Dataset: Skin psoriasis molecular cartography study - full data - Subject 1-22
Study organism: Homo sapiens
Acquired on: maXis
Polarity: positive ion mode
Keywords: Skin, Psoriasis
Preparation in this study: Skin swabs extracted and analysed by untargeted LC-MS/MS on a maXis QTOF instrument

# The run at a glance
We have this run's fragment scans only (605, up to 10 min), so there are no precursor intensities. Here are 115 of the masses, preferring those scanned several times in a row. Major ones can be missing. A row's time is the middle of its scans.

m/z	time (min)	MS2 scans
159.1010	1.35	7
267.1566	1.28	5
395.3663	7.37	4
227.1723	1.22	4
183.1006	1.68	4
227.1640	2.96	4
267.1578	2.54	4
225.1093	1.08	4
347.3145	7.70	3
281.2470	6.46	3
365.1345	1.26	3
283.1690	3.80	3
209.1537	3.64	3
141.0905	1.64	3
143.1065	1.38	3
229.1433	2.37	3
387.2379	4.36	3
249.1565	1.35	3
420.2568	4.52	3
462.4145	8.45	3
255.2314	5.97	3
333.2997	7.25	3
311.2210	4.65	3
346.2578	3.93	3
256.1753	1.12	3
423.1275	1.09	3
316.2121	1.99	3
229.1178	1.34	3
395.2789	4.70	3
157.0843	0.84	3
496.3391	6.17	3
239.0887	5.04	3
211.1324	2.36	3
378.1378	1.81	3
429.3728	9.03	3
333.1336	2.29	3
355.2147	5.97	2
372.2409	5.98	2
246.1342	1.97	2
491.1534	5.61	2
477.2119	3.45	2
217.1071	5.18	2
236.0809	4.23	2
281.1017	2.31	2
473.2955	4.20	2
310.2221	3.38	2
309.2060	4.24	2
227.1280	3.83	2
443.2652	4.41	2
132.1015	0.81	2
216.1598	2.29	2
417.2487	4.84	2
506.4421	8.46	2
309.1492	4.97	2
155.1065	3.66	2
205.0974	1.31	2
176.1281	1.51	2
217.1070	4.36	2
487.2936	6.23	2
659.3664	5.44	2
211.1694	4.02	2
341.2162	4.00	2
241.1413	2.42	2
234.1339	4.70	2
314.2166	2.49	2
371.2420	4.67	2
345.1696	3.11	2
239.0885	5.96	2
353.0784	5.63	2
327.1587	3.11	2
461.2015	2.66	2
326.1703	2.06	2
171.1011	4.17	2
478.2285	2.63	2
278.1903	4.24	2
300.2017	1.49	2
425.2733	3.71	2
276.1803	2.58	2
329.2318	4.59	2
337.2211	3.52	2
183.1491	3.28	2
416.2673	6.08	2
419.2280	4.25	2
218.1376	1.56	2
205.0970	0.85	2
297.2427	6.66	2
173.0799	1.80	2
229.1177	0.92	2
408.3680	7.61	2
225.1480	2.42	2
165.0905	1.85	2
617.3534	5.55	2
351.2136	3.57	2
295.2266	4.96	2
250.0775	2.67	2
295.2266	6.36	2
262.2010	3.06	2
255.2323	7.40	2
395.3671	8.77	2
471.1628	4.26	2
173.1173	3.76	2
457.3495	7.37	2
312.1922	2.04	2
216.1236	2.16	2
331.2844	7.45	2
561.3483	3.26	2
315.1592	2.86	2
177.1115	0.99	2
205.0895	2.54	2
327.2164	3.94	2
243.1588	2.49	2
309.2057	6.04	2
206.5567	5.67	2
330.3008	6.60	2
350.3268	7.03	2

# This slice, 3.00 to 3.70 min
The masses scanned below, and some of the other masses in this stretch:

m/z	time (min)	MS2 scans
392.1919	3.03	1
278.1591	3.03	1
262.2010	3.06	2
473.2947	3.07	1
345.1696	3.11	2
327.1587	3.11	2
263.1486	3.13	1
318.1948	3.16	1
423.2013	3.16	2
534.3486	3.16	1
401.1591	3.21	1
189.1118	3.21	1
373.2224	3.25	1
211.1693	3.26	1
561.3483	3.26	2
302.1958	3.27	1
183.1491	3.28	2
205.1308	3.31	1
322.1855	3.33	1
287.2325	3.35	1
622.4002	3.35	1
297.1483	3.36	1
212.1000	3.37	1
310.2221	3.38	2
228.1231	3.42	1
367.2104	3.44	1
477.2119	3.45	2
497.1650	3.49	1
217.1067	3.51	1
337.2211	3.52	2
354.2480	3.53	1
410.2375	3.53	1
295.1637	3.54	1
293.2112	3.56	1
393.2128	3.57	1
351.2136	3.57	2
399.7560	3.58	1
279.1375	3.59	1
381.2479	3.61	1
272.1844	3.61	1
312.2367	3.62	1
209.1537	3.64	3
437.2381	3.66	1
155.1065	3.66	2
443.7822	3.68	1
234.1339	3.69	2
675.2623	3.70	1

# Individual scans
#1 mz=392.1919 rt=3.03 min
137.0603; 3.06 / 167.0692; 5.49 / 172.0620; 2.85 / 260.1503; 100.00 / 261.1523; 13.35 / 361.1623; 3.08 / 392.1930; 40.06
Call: Ion C18H26N5O5+, likely [M+H]+ of C18H25N5O5; structure open. Confidence 0.96. Likely class: Purine nucleosides.
Fragment ions: 167.0692: C9H11O3+; 260.1503: C13H18N5O+; 392.1930: precursor
Structure candidates for C18H25N5O5 [M+H]+, most likely first: CCCCCC(O)c1cnc2c3ncn(C4OC(CO)C(O)C4O)c3ncn12 (in silico): 0.19; CCCCCC(O)C#Cc1nc(N)c2ncn(C3OC(CO)C(O)C3O)c2n1: 0.12; not listed: 0.69

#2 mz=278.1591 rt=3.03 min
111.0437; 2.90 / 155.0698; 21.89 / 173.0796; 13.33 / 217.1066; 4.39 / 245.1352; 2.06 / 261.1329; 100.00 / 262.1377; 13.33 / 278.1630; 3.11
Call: Tentatively 1,4,7,10-tetraoxacyclohexadecane-11,16-dione, O=C1CCCCC(=O)OCCOCCOCCO1 (C12H20O6, [M+NH4]+). Confidence 0.60.
Fragment ions: 217.1066: C10H17O5+ (loss of C2H7NO); 261.1329: C12H21O6+ (loss of NH3)
Structure candidates for C12H20O6 [M+NH4]+, most likely first: 1,4,7,10-tetraoxacyclohexadecane-11,16-dione, O=C1CCCCC(=O)OCCOCCOCCO1: 0.60; not listed: 0.40

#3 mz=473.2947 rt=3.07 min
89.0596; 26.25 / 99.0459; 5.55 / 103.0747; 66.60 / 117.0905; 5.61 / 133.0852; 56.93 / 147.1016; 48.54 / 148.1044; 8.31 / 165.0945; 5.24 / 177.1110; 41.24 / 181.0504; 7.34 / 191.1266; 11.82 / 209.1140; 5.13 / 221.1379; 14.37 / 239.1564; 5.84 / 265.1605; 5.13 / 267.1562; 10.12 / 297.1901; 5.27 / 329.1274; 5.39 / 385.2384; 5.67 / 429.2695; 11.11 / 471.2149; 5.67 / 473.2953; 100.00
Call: Ion C21H45O11+, likely [M+H]+ of C21H44O11; structure open. Confidence 0.92.
Fragment ions: 89.0596: C4H9O2+; 103.0747: C5H11O2+; 117.0905: C6H13O2+; 133.0852: C6H13O3+; 147.1016: C7H15O3+; 177.1110: C8H17O4+; 191.1266: C9H19O4+; 221.1379: C10H21O5+; 297.1901: C13H29O7+; 429.2695: C19H41O10+ (loss of C2H4O); 473.2953: precursor
Structure candidates for C21H44O11 [M+H]+, most likely first: COCCOCCOCCOCCOCCOCCOCCOCCOCCOCCO: 0.48; CC(CO)OCCOCCOCCOCCOCCOCCOCCOCCOCCO (in silico): 0.03; not listed: 0.49

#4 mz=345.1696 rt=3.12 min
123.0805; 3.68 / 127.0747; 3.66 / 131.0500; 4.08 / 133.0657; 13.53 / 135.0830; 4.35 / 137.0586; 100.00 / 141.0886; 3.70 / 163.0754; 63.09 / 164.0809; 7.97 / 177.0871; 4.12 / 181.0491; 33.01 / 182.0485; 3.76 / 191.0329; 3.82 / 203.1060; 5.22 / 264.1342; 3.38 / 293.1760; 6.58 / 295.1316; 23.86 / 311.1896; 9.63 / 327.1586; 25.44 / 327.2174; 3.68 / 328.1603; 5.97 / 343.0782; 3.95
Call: The ion is C20H25O5+. A better scan would help confirm this. Confidence 0.97.
Fragment ions: 137.0586: C8H9O2+; 163.0754: C10H11O2+; 181.0491: C9H9O4+; 203.1060: C13H15O2+; 295.1316: C19H19O3+; 327.1586: C20H23O4+ (loss of H2O)

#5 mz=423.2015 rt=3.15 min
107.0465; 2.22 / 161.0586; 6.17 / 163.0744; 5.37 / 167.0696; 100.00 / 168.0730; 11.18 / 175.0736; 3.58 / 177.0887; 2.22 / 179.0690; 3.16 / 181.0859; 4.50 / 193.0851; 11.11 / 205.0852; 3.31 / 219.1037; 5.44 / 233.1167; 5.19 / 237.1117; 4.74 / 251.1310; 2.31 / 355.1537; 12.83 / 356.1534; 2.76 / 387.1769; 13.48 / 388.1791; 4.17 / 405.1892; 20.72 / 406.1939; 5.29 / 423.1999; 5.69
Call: Tentatively 5,5'-Dimethoxysecoisolariciresinol, COc1cc(CC(CO)C(CO)Cc2cc(OC)c(O)c(OC)c2)cc(OC)c1O (C22H30O8, [M+H]+). Confidence 0.58. Likely class: Dibenzylbutane lignans.
Fragment ions: 161.0586: C10H9O2+; 163.0744: C10H11O2+; 167.0696: C9H11O3+; 181.0859: C10H13O3+; 193.0851: C11H13O3+; 233.1167: C14H17O3+; 237.1117: C13H17O4+; 355.1537: C21H23O5+; 405.1892: C22H29O7+ (loss of H2O); 423.1999: precursor
Structure candidates for C22H30O8 [M+H]+, most likely first: 5,5'-Dimethoxysecoisolariciresinol, COc1cc(CC(CO)C(CO)Cc2cc(OC)c(O)c(OC)c2)cc(OC)c1O: 0.58; not listed: 0.42

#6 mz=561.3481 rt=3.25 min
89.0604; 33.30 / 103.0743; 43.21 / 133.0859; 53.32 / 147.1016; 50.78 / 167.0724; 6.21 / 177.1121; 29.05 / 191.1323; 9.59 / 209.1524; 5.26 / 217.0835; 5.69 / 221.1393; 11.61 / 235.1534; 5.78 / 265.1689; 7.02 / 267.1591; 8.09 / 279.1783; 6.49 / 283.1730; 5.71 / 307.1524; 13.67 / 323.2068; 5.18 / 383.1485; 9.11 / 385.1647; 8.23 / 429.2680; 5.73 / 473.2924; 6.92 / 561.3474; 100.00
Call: Ion C25H53O13+, likely [M+H]+ of C25H52O13; structure open. Confidence 0.91.
Fragment ions: 89.0604: C4H9O2+; 103.0743: C5H11O2+; 133.0859: C6H13O3+; 147.1016: C7H15O3+; 177.1121: C8H17O4+; 209.1524: C13H21O2+; 235.1534: C11H23O5+; 267.1591: C15H23O4+; 323.2068: C15H31O7+; 429.2680: C19H41O10+; 561.3474: precursor

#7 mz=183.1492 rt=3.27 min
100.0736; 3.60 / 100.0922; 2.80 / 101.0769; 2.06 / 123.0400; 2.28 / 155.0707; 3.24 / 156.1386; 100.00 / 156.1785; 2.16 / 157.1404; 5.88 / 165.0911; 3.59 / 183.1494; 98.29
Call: The ion is C10H19N2O+. A better scan would help confirm this. Confidence 0.95.
Fragment ions: 156.1386: C9H18NO+ (loss of HCN); 183.1494: precursor

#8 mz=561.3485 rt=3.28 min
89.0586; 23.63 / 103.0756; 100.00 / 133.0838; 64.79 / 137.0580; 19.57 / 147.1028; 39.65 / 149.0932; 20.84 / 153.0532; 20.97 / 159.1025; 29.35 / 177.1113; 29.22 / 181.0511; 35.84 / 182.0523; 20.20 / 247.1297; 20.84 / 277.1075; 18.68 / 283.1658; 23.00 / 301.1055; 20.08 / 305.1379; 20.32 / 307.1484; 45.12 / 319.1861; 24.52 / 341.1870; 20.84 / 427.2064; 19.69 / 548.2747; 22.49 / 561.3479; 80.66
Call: The ion is C25H53O13+. A better scan would help confirm this.

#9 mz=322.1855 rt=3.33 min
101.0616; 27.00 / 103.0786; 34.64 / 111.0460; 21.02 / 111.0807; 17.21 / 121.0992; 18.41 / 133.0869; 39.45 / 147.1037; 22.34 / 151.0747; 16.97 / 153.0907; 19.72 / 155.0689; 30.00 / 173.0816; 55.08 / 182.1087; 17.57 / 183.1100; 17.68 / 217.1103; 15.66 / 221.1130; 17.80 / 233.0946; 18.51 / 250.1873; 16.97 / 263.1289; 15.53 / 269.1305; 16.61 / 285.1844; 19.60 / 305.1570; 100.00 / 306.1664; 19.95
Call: Best ion formula, uncertain: C14H28NO7+. This spectrum alone may not be enough to confirm it.

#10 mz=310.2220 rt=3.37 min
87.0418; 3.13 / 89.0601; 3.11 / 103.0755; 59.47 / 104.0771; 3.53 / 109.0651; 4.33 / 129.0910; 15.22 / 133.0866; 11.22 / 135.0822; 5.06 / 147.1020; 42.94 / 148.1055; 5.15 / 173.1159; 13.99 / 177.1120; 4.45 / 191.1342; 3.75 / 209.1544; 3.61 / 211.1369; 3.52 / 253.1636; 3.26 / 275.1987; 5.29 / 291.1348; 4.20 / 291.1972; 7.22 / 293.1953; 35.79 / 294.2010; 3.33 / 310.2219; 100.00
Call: The ion is C14H32NO6+. Confidence 0.99. Likely class: Organooxygen compounds.
Fragment ions: 89.0601: C4H9O2+; 103.0755: C5H11O2+; 109.0651: C7H9O+; 129.0910: C7H13O2+; 133.0866: C6H13O3+; 147.1020: C7H15O3+; 177.1120: C8H17O4+; 253.1636: C11H25O6+ (loss of C3H7N); 293.1953: C14H29O6+ (loss of NH3); 310.2219: precursor

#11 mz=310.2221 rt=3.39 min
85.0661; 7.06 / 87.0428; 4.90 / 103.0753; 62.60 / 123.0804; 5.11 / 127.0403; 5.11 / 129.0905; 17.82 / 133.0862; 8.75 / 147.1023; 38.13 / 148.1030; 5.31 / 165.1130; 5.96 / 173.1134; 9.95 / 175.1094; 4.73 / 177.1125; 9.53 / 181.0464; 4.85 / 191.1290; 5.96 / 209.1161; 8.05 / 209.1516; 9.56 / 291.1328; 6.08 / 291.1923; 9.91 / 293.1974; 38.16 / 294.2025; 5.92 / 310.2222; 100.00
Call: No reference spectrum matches. Formula: undetermined. Low-mass fragments fit 165.1130 C8H13N4+, 133.0862 C6H13O3+, 103.0753 C5H11O2+.

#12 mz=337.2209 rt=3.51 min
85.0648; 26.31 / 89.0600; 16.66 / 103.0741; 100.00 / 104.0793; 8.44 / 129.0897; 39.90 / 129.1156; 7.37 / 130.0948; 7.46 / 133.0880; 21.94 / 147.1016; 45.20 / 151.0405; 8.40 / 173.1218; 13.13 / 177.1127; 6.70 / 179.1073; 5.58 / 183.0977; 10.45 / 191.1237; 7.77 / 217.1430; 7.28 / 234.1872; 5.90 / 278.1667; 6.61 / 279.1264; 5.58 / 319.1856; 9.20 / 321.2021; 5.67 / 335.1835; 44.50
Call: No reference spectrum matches. Formula: undetermined. Low-mass fragments fit 147.1016 C7H15O3+, 89.0600 C4H9O2+, 85.0648 C5H9O+.

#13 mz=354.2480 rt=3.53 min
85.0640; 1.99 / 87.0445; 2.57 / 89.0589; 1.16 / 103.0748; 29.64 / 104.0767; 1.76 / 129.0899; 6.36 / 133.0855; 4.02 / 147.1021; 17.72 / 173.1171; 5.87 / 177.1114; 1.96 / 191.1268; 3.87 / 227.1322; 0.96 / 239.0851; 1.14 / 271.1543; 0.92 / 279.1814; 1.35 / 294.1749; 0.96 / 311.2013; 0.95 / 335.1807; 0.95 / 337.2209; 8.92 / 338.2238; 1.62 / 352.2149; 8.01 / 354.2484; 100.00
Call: Ion C16H36NO7+, likely [M+NH4]+ of C16H32O7; structure open. Confidence 0.96. Likely class: Organooxygen compounds.
Fragment ions: 85.0640: C5H9O+; 87.0445: C4H7O2+; 103.0748: C5H11O2+; 129.0899: C7H13O2+; 133.0855: C6H13O3+; 147.1021: C7H15O3+; 173.1171: C9H17O3+; 177.1114: C8H17O4+; 191.1268: C9H19O4+; 337.2209: C16H33O7+ (loss of NH3); 354.2484: precursor
Structure candidates for C16H32O7 [M+NH4]+, most likely first: C=CCOCCOCCOCCOCCOCCOCCOC: 0.30; not listed: 0.70

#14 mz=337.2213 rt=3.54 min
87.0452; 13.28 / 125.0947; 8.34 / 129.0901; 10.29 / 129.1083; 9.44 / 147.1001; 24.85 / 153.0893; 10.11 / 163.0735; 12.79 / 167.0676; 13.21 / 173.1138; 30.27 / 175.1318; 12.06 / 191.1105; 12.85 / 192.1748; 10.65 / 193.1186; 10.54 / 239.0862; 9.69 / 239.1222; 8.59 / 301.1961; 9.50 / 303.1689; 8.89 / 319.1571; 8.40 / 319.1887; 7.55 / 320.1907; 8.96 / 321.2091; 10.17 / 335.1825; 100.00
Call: Elutes with scan 13, and the two masses fit one molecule, C16H32O7, as [M+NH4]+ there and [M+H]+ here. The ion is then C16H33O7+.

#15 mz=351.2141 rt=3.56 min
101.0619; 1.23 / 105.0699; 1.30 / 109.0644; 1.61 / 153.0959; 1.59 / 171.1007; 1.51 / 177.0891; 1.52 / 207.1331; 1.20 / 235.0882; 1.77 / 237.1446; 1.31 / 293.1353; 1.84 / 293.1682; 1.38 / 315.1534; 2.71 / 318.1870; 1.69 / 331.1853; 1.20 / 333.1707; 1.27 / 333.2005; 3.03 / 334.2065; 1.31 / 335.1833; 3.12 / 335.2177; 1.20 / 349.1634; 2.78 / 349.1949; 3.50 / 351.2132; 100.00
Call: Best ion formula, uncertain: C18H32NaO5+. Another ion of the same compound would help confirm this.

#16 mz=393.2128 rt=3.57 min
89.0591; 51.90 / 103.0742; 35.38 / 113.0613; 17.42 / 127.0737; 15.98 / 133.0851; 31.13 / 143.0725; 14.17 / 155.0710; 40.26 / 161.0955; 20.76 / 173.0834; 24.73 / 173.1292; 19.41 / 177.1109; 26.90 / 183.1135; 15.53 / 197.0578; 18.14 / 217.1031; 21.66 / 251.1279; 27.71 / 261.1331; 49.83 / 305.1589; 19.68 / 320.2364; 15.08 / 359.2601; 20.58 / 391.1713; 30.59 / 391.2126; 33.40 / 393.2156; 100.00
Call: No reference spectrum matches. Formula: undetermined. Low-mass fragments fit 89.0591 C4H9O2+.

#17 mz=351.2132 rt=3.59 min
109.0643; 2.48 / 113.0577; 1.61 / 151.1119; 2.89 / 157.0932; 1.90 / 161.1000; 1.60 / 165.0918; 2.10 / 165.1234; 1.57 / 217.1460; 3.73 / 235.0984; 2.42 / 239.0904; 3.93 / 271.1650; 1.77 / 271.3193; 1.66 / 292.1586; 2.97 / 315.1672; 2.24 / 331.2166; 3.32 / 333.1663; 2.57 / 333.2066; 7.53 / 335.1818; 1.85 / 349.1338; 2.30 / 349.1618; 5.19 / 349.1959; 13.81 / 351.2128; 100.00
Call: Best ion formula, uncertain: C18H32NaO5+. Another ion of the same compound would help confirm this.

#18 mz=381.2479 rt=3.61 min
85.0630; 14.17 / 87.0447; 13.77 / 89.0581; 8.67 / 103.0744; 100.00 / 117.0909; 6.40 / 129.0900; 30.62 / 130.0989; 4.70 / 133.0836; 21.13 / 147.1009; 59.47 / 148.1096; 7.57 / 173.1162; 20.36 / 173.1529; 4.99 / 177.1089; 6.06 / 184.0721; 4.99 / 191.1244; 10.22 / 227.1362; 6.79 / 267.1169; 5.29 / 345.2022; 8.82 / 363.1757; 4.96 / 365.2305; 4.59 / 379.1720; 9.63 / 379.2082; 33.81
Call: Best ion formula, uncertain: C18H37O8+. Another ion of the same compound would help confirm this. Confidence 0.56.
Fragment ions: 87.0447: C4H7O2+; 103.0744: C5H11O2+; 117.0909: C6H13O2+; 129.0900: C7H13O2+; 147.1009: C7H15O3+; 173.1162: C9H17O3+; 173.1529: C10H21O2+

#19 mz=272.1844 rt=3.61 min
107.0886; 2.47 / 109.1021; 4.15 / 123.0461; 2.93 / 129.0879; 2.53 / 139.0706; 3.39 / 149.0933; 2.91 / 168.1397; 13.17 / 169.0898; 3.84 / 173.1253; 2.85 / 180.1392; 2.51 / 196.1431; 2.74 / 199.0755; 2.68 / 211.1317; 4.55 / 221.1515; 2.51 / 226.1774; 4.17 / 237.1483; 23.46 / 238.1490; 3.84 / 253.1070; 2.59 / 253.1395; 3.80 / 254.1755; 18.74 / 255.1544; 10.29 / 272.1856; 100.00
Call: Best ion formula, uncertain: C14H26NO4+. A better scan would help confirm this.

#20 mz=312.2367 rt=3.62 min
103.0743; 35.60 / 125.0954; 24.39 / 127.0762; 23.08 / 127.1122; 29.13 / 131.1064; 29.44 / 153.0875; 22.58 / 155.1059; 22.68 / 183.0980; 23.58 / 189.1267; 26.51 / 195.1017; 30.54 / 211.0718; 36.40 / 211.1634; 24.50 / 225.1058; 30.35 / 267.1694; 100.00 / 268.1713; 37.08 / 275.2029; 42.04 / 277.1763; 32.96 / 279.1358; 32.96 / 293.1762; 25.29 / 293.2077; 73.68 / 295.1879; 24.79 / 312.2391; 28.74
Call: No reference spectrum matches. Formula: undetermined.

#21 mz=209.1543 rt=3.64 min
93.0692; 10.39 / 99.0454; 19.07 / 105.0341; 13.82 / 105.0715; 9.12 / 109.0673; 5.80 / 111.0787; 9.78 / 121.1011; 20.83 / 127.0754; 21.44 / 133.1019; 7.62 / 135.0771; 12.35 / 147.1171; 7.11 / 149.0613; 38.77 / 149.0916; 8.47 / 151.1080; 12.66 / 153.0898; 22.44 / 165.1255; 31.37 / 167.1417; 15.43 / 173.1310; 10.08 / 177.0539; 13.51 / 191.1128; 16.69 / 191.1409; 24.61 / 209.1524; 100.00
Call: The ion is C13H21O2+. A better scan would help confirm this.

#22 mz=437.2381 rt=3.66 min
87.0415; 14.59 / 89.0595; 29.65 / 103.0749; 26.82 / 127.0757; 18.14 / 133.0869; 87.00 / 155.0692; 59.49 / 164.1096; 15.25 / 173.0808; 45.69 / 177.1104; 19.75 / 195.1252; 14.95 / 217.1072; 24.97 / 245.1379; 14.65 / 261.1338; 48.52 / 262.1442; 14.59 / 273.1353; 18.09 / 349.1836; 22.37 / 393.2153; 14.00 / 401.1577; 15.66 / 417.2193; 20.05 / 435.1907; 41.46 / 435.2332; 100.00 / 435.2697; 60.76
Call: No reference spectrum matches. Formula: undetermined. Low-mass fragments fit 173.0808 C8H13O4+, 127.0757 C7H11O2+, 103.0749 C5H11O2+, 89.0595 C4H9O2+.

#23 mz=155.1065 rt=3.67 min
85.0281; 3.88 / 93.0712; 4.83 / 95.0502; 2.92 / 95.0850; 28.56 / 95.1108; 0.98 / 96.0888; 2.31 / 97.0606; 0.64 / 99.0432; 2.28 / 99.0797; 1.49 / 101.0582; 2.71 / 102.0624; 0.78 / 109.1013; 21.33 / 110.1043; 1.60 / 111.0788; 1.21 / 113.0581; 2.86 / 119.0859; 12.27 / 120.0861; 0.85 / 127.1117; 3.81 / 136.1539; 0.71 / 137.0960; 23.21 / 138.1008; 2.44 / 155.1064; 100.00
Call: Ion C9H15O2+, likely [M+H]+ of C9H14O2; structure open. Confidence 0.90.
Fragment ions: 85.0281: C4H5O2+ (loss of C5H10); 95.0850: C7H11+ (loss of C2H4O2); 99.0432: C5H7O2+ (loss of C4H8); 99.0797: C6H11O+ (loss of C3H4O); 109.1013: C8H13+ (loss of CH2O2); 119.0859: C9H11+ (loss of 2 H2O); 127.1117: C8H15O+ (loss of CO); 137.0960: C9H13O+ (loss of H2O); 155.1064: precursor
Structure candidates for C9H14O2 [M+H]+, most likely first: 5-pent-1-enyloxolan-2-one, CCCC=CC1CCC(=O)O1: 0.14; 5-(3-methylbut-1-enyl)oxolan-2-one, CC(C)C=CC1CCC(=O)O1: 0.04; not listed: 0.82

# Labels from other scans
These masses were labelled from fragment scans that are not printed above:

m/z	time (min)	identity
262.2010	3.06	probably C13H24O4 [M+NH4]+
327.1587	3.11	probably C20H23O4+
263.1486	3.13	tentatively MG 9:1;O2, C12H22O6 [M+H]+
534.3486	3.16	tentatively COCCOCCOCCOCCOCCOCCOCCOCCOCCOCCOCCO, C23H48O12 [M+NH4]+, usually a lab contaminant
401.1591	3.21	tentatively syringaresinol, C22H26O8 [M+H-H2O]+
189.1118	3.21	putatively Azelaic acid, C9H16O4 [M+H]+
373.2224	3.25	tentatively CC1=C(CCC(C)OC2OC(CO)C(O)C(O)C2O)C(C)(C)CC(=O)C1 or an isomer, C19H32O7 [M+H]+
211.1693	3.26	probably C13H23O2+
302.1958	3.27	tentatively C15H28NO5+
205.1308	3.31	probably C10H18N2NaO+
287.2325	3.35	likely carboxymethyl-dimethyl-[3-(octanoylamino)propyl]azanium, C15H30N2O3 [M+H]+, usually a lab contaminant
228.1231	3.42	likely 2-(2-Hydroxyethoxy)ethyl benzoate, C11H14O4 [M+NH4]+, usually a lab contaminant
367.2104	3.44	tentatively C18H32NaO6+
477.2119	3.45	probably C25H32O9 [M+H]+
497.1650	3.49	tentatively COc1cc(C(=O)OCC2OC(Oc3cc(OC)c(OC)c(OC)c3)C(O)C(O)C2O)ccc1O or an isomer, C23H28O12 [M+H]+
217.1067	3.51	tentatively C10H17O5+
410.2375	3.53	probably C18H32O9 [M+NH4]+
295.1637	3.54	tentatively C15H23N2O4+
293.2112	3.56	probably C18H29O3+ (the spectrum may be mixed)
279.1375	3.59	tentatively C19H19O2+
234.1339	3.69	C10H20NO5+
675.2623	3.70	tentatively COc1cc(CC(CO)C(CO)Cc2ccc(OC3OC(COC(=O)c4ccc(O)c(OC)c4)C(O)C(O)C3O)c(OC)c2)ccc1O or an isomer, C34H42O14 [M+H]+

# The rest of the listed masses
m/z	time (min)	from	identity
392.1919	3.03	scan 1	probably C18H25N5O5 [M+H]+
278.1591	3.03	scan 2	tentatively 1,4,7,10-tetraoxacyclohexadecane-11,16-dione, C12H20O6 [M+NH4]+, usually a lab contaminant
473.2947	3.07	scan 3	probably C21H44O11 [M+H]+, in a PEG-type series, so probably a contaminant
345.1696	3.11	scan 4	probably C20H25O5+
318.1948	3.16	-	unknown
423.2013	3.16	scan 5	tentatively 5,5'-Dimethoxysecoisolariciresinol, C22H30O8 [M+H]+
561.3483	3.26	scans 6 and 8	probably C25H52O13 [M+H]+
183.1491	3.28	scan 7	probably C10H19N2O+
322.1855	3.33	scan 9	tentatively C14H28NO7+
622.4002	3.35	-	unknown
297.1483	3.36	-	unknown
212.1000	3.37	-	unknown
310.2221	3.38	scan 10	C14H32NO6+
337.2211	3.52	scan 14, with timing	probably [M+H]+ of the molecule that gives 354.2480 (C16H32O7)
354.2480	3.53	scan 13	probably C16H32O7 [M+NH4]+
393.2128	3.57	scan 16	unknown
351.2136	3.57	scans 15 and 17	tentatively C18H32NaO5+
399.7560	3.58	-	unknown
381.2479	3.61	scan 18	tentatively C18H37O8+, in a PEG-type series, so probably a contaminant
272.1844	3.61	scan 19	tentatively C14H26NO4+
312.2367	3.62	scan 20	unknown
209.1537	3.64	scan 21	probably C13H21O2+
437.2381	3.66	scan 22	unknown
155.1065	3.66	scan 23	probably C9H14O2 [M+H]+
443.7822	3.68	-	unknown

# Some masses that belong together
- At 3.53 min, 2 masses probably come from one molecule, C16H32O7: 354.2480 [M+NH4]+ and 337.2211 [M+H]+.